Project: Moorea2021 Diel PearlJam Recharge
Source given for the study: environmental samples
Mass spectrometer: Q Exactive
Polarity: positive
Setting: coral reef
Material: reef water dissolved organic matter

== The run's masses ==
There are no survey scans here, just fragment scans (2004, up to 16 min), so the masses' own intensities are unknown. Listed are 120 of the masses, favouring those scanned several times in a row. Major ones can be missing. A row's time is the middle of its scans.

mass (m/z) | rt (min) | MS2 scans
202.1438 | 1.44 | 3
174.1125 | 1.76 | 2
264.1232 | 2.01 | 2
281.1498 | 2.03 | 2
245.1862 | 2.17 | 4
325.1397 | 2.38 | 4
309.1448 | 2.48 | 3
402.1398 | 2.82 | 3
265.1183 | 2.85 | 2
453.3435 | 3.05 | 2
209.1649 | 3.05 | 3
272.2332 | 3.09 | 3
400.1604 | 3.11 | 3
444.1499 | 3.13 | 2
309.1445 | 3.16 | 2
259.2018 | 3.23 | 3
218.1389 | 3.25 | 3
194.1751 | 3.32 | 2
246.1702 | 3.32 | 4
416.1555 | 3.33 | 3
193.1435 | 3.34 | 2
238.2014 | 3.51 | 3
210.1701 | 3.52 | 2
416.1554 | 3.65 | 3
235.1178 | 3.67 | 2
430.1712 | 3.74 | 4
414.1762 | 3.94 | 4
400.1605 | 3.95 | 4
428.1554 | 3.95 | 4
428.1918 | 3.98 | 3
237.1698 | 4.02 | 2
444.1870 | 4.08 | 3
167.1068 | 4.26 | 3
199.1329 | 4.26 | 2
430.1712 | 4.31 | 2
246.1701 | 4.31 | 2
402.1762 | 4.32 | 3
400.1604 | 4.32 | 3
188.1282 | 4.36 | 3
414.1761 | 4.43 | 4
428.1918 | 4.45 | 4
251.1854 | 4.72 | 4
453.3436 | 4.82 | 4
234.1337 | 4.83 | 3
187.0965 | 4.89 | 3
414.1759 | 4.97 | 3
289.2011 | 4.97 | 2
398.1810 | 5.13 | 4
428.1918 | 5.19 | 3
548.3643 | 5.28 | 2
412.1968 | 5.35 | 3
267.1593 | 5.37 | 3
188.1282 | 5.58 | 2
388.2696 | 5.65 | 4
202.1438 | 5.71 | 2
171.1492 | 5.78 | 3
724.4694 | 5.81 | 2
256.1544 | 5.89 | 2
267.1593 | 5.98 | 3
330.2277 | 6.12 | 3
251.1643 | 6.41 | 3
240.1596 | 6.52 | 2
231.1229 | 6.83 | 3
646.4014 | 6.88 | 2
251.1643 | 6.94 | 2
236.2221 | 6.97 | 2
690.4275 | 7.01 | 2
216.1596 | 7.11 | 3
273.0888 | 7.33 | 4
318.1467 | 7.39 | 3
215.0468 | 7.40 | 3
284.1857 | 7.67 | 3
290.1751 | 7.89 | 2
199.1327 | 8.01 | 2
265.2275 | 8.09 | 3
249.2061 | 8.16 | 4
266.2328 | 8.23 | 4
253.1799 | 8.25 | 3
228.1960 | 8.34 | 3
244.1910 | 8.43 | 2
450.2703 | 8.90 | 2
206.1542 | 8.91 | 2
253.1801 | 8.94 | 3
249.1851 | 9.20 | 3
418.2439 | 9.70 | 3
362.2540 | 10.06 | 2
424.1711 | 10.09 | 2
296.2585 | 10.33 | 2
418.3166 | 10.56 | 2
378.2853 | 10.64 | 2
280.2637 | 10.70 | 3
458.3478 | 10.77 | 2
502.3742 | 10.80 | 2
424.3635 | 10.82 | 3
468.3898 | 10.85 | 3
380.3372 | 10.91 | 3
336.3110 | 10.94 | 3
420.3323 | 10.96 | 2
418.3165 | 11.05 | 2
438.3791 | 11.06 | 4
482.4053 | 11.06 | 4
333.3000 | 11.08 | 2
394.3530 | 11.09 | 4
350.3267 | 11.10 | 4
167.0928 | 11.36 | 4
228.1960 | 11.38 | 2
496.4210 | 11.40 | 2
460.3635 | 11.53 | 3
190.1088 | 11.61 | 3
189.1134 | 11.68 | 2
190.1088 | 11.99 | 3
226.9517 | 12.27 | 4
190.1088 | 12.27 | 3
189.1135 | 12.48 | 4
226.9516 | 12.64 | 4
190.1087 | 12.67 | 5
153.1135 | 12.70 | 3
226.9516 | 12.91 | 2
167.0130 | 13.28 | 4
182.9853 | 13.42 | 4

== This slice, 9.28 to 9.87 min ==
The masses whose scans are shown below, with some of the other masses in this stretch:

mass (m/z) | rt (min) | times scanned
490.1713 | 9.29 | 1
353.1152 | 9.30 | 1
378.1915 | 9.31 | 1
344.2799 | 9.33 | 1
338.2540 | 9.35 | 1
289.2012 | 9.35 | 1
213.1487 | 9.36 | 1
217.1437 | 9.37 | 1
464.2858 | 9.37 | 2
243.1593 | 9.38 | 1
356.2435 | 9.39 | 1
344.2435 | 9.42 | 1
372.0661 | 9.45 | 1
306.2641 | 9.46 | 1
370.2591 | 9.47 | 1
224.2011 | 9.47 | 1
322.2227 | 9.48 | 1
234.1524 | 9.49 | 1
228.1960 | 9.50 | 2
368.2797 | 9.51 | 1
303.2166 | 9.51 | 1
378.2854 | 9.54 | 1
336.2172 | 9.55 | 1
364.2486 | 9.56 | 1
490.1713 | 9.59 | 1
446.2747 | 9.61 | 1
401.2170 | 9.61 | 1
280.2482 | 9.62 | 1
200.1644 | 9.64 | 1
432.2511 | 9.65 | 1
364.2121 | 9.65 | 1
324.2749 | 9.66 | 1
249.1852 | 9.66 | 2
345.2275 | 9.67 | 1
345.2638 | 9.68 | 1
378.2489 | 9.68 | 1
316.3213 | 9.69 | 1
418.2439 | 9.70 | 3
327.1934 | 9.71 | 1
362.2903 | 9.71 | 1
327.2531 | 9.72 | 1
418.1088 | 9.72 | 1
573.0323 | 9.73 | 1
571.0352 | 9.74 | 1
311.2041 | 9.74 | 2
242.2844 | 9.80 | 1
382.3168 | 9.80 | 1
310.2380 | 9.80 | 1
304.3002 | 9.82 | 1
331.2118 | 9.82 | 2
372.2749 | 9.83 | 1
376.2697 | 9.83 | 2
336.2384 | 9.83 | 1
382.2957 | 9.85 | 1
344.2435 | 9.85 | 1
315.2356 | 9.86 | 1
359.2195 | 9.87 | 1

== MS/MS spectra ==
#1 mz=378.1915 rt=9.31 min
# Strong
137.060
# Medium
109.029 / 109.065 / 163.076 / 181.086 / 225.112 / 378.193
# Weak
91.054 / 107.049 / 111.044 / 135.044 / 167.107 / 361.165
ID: Assigned ions: 181.086 C10H13O3+, 163.076 C10H11O2+, 137.060 C8H9O2+. The ion is C20H28NO6+. Class: Organooxygen compounds.

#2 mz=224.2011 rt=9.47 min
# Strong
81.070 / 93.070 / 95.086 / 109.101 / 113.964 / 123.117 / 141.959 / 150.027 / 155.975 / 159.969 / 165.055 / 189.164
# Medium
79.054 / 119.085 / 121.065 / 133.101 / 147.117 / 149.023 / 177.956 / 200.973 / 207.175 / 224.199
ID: The ion is C14H26NO+. This ion alone may not settle the call.

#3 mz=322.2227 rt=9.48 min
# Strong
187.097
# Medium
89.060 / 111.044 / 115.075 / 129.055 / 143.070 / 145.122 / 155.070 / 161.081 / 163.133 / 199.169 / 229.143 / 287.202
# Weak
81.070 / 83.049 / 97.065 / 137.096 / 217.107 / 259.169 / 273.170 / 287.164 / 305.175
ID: Peaks explained: 155.070 C8H11O3+, 111.044 C6H7O2+. The ion is C15H32NO6+.

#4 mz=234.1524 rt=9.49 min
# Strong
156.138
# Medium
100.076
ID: Assigned ions: 156.138 C9H18NO+, 100.076 C5H10NO+. Best ion formula, uncertain: C11H24NO2S+.

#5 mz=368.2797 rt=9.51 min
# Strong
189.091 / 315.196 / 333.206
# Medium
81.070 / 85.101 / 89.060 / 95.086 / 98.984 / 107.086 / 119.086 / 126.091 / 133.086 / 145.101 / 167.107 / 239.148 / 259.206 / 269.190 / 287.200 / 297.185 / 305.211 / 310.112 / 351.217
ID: Fragment formulas: 305.211 C19H29O3+, 287.200 C19H27O2+, 189.091 C12H13O2+, 95.086 C7H11+. C21H38NO4+; most likely C21H34O4 as [M+NH4]+. No structure assigned.

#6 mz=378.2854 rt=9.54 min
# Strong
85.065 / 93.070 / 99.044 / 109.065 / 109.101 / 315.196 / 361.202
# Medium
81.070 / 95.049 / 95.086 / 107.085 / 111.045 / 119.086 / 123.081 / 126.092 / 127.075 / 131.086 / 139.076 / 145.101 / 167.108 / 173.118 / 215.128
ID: Best ion formula, uncertain: C19H40NO6+. This ion alone may not settle the call.

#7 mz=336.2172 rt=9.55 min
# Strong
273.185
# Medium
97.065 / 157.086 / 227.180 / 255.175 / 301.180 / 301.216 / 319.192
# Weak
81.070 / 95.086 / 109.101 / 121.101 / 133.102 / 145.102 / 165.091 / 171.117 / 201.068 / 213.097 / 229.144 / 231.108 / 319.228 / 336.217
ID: Fragments: 319.192 C19H27O4+, 301.180 C19H25O3+, 273.185 C18H25O2+, 227.180 C17H23+, 157.086 C8H13O3+, 97.065 C6H9O+. C19H30NO4+; most likely C19H26O4 as [M+NH4]+. No structure assigned.

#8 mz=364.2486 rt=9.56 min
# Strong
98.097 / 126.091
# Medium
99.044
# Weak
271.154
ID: Fragment formulas: 126.091 C7H12NO+, 99.044 C5H7O2+, 98.097 C6H12N+. Best ion formula, uncertain: C21H34NO4+.

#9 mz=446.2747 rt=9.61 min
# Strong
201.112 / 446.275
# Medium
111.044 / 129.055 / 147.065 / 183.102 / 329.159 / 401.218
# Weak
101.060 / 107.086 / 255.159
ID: Assigned ions: 401.218 C20H33O8+, 201.112 C10H17O4+, 129.055 C6H9O3+, 111.044 C6H7O2+. Best ion formula, uncertain: C22H40NO8+.

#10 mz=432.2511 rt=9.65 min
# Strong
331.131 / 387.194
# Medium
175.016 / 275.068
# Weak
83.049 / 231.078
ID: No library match. Formula candidates: C21H39NO6P+ 0.58. Under C21H39NO6P+: assigned product ions: 387.194 C19H32O6P+, 331.131 C15H24O6P+, 275.068 C11H16O6P+, 231.078 C10H16O4P+, 175.016 C6H8O4P+, 83.049 C5H7O+. Losses from the precursor: C2H7N to 387.194.

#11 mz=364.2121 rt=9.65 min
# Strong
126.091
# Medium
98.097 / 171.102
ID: The ion is C20H30NO5+.

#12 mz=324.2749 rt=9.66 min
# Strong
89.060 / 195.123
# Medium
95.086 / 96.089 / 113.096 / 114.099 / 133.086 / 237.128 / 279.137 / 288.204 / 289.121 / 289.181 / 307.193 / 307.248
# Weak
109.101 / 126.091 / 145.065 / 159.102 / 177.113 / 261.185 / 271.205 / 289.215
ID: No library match. No confident formula. Losses from the precursor: NH3 to 307.248. Fragments with one fitting formula: 113.096 C7H13O+, 109.101 C8H13+, 95.086 C7H11+, 89.060 C4H9O2+. Commonly read as 89.060 (polyethylene glycol unit), though other structures fit.

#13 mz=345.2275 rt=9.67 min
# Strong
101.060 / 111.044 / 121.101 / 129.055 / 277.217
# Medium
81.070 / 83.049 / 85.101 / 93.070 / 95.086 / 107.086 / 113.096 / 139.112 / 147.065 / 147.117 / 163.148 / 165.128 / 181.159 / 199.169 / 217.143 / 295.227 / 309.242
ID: Fragments: 129.055 C6H9O3+, 111.044 C6H7O2+, 101.060 C5H9O2+. C18H33O6+; most likely C18H32O6 as [M+H]+. No structure assigned.

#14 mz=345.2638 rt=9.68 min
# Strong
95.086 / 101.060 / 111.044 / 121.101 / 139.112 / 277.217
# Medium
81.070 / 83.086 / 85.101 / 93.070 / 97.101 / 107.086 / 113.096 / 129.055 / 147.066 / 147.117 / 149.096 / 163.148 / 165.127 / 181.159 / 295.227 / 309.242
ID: Fragment formulas: 277.217 C18H29O2+, 121.101 C9H13+, 111.044 C6H7O2+, 101.060 C5H9O2+. A weak lead: FA 18:1;O3 methyl ester, C19H36O5, [M+H]+.

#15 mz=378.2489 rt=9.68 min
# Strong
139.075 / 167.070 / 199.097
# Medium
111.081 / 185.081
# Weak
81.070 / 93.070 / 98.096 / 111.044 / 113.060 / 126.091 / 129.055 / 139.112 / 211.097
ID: Fragments: 199.097 C10H15O4+, 185.081 C9H13O4+, 167.070 C9H11O3+, 139.112 C9H15O+, 139.075 C8H11O2+, 111.081 C7H11O+. C18H36NO7+; most likely C18H32O7 as [M+NH4]+. No structure assigned.

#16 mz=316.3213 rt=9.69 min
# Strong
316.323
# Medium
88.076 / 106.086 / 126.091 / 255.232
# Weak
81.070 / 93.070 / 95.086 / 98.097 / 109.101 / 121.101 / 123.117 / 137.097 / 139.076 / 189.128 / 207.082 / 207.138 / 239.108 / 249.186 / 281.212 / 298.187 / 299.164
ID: Assigned product ions: 106.086 C4H12NO2+, 98.097 C6H12N+, 88.076 C4H10NO+. Best ion formula, uncertain: C19H42NO2+.

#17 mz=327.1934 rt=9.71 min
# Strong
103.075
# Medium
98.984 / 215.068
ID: Best ion formula, uncertain: C14H32O6P+.

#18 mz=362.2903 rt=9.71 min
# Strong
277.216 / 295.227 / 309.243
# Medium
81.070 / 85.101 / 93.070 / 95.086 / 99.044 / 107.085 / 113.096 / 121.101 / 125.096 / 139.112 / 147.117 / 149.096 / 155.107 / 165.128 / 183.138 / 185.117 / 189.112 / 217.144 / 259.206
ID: Elutes with scan 14, and the two masses fit one molecule, C19H36O5, as [M+H]+ there and [M+NH4]+ here. Assigned product ions: 309.243 C19H33O3+, 295.227 C18H31O3+, 277.216 C18H29O2+, 139.112 C9H15O+, 113.096 C7H13O+, 85.101 C6H13+. A weak lead: FA 18:1;O3 methyl ester, C19H36O5, [M+NH4]+.

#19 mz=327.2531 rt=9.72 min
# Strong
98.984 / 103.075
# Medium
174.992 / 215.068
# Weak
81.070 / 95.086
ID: Fragments: 103.075 C5H11O2+, 95.086 C7H11+, 81.070 C6H9+. C19H35O4+; most likely C19H34O4 as [M+H]+. No structure assigned. Much of the strong signal is not assigned to this ion.

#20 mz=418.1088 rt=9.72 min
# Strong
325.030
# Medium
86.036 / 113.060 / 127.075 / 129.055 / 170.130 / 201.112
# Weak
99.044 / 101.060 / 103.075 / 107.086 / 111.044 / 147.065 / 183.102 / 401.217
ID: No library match. Formula candidates: C15H20N3O11+ 0.14. Fragments with one fitting formula: 129.055 C6H9O3+, 127.075 C7H11O2+, 113.060 C6H9O2+, 111.044 C6H7O2+, 99.044 C5H7O2+.

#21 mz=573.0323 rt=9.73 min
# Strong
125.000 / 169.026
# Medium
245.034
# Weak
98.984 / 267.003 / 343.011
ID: Best ion formula, uncertain: C16H33Cl4O9P2+. What was isolated is the M+2 isotope of that ion.

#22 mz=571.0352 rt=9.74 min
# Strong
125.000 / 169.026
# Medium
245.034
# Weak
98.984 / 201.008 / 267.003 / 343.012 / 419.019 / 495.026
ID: C16H33Cl4O9P2+; most likely C16H32Cl4O9P2 as [M+H]+. No structure assigned. Class: Organic phosphoric acids and derivatives.
Ranked candidates for C16H32Cl4O9P2 [M+H]+:
  CC(Cl)COP(=O)(OCCOCCOP(=O)(OCC(C)Cl)OCC(C)Cl)OCC(C)Cl: 0.22
  CC(CCl)OP(=O)(OCCOCCOP(=O)(OC(C)CCl)OC(C)CCl)OC(C)CCl: 0.19
  O=P(OCCCCl)(OCCCCl)OCCOCCOP(=O)(OCCCCl)OCCCCl: 0.04
  something else: 0.55

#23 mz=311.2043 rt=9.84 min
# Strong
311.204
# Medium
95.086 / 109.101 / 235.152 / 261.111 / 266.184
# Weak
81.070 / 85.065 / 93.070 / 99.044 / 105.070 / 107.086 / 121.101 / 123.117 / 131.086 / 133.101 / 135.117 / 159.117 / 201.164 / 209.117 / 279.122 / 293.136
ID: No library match. No confident formula. Losses from the precursor: CH3NO to 266.184. Fragments with one fitting formula: 121.101 C9H13+, 109.101 C8H13+, 107.086 C8H11+, 95.086 C7H11+, 81.070 C6H9+.

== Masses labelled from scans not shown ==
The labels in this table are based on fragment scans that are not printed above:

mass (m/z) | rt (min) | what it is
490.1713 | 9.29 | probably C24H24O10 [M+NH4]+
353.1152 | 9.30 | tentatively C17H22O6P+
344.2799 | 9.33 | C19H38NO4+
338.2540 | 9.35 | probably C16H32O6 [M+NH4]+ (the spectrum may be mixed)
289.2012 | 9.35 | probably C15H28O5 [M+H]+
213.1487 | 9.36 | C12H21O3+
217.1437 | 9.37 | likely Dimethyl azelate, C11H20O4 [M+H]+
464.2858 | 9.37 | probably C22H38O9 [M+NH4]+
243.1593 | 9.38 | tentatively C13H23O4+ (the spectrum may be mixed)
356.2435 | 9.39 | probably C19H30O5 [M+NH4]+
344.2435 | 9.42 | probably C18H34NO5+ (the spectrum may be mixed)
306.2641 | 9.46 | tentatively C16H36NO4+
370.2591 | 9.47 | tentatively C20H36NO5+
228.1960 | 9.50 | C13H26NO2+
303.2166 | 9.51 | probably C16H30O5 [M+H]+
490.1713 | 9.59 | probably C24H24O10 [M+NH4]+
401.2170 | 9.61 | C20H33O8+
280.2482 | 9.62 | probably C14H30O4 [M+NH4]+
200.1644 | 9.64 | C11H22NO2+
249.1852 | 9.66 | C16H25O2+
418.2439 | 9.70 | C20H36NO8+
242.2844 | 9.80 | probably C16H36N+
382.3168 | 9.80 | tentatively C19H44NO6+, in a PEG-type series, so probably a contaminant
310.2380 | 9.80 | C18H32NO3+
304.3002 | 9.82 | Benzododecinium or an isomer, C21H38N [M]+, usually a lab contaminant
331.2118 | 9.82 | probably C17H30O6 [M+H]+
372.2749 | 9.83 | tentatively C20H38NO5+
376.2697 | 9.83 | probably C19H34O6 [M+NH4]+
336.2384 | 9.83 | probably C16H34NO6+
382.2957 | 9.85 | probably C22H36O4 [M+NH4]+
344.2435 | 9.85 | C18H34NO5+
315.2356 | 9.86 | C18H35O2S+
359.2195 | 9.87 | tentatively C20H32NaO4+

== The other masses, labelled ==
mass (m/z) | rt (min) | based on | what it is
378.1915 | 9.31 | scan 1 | C20H28NO6+
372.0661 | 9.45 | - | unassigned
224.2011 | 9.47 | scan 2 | probably C14H26NO+
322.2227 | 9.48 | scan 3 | C15H32NO6+
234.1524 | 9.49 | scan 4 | tentatively C11H24NO2S+
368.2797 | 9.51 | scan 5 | probably C21H34O4 [M+NH4]+
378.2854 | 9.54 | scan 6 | tentatively C19H40NO6+
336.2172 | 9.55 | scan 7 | probably C19H26O4 [M+NH4]+
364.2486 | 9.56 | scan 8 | tentatively C21H34NO4+
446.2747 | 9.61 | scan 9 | tentatively C22H40NO8+
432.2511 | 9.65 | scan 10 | unassigned
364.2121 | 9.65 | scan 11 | C20H30NO5+
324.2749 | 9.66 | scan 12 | unassigned
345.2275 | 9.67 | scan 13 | probably C18H32O6 [M+H]+
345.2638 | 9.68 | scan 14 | tentatively FA 18:1;O3 methyl ester, C19H36O5 [M+H]+
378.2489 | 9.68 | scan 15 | probably C18H32O7 [M+NH4]+
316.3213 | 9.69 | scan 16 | tentatively C19H42NO2+
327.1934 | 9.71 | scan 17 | tentatively C14H32O6P+
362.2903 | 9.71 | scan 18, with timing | probably [M+NH4]+ of the molecule that gives 345.2638 (tentatively FA 18:1;O3 methyl ester)
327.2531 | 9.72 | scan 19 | probably C19H34O4 [M+H]+ (the spectrum may be mixed)
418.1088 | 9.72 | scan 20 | unassigned
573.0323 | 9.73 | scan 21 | perhaps an isotope peak of C16H33Cl4O9P2+
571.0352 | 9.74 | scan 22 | probably C16H32Cl4O9P2 [M+H]+
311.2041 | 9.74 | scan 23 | unassigned

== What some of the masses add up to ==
- At 9.68 min, 2 masses probably come from one molecule, tentatively FA 18:1;O3 methyl ester (C19H36O5): 345.2638 [M+H]+ and 362.2903 [M+NH4]+.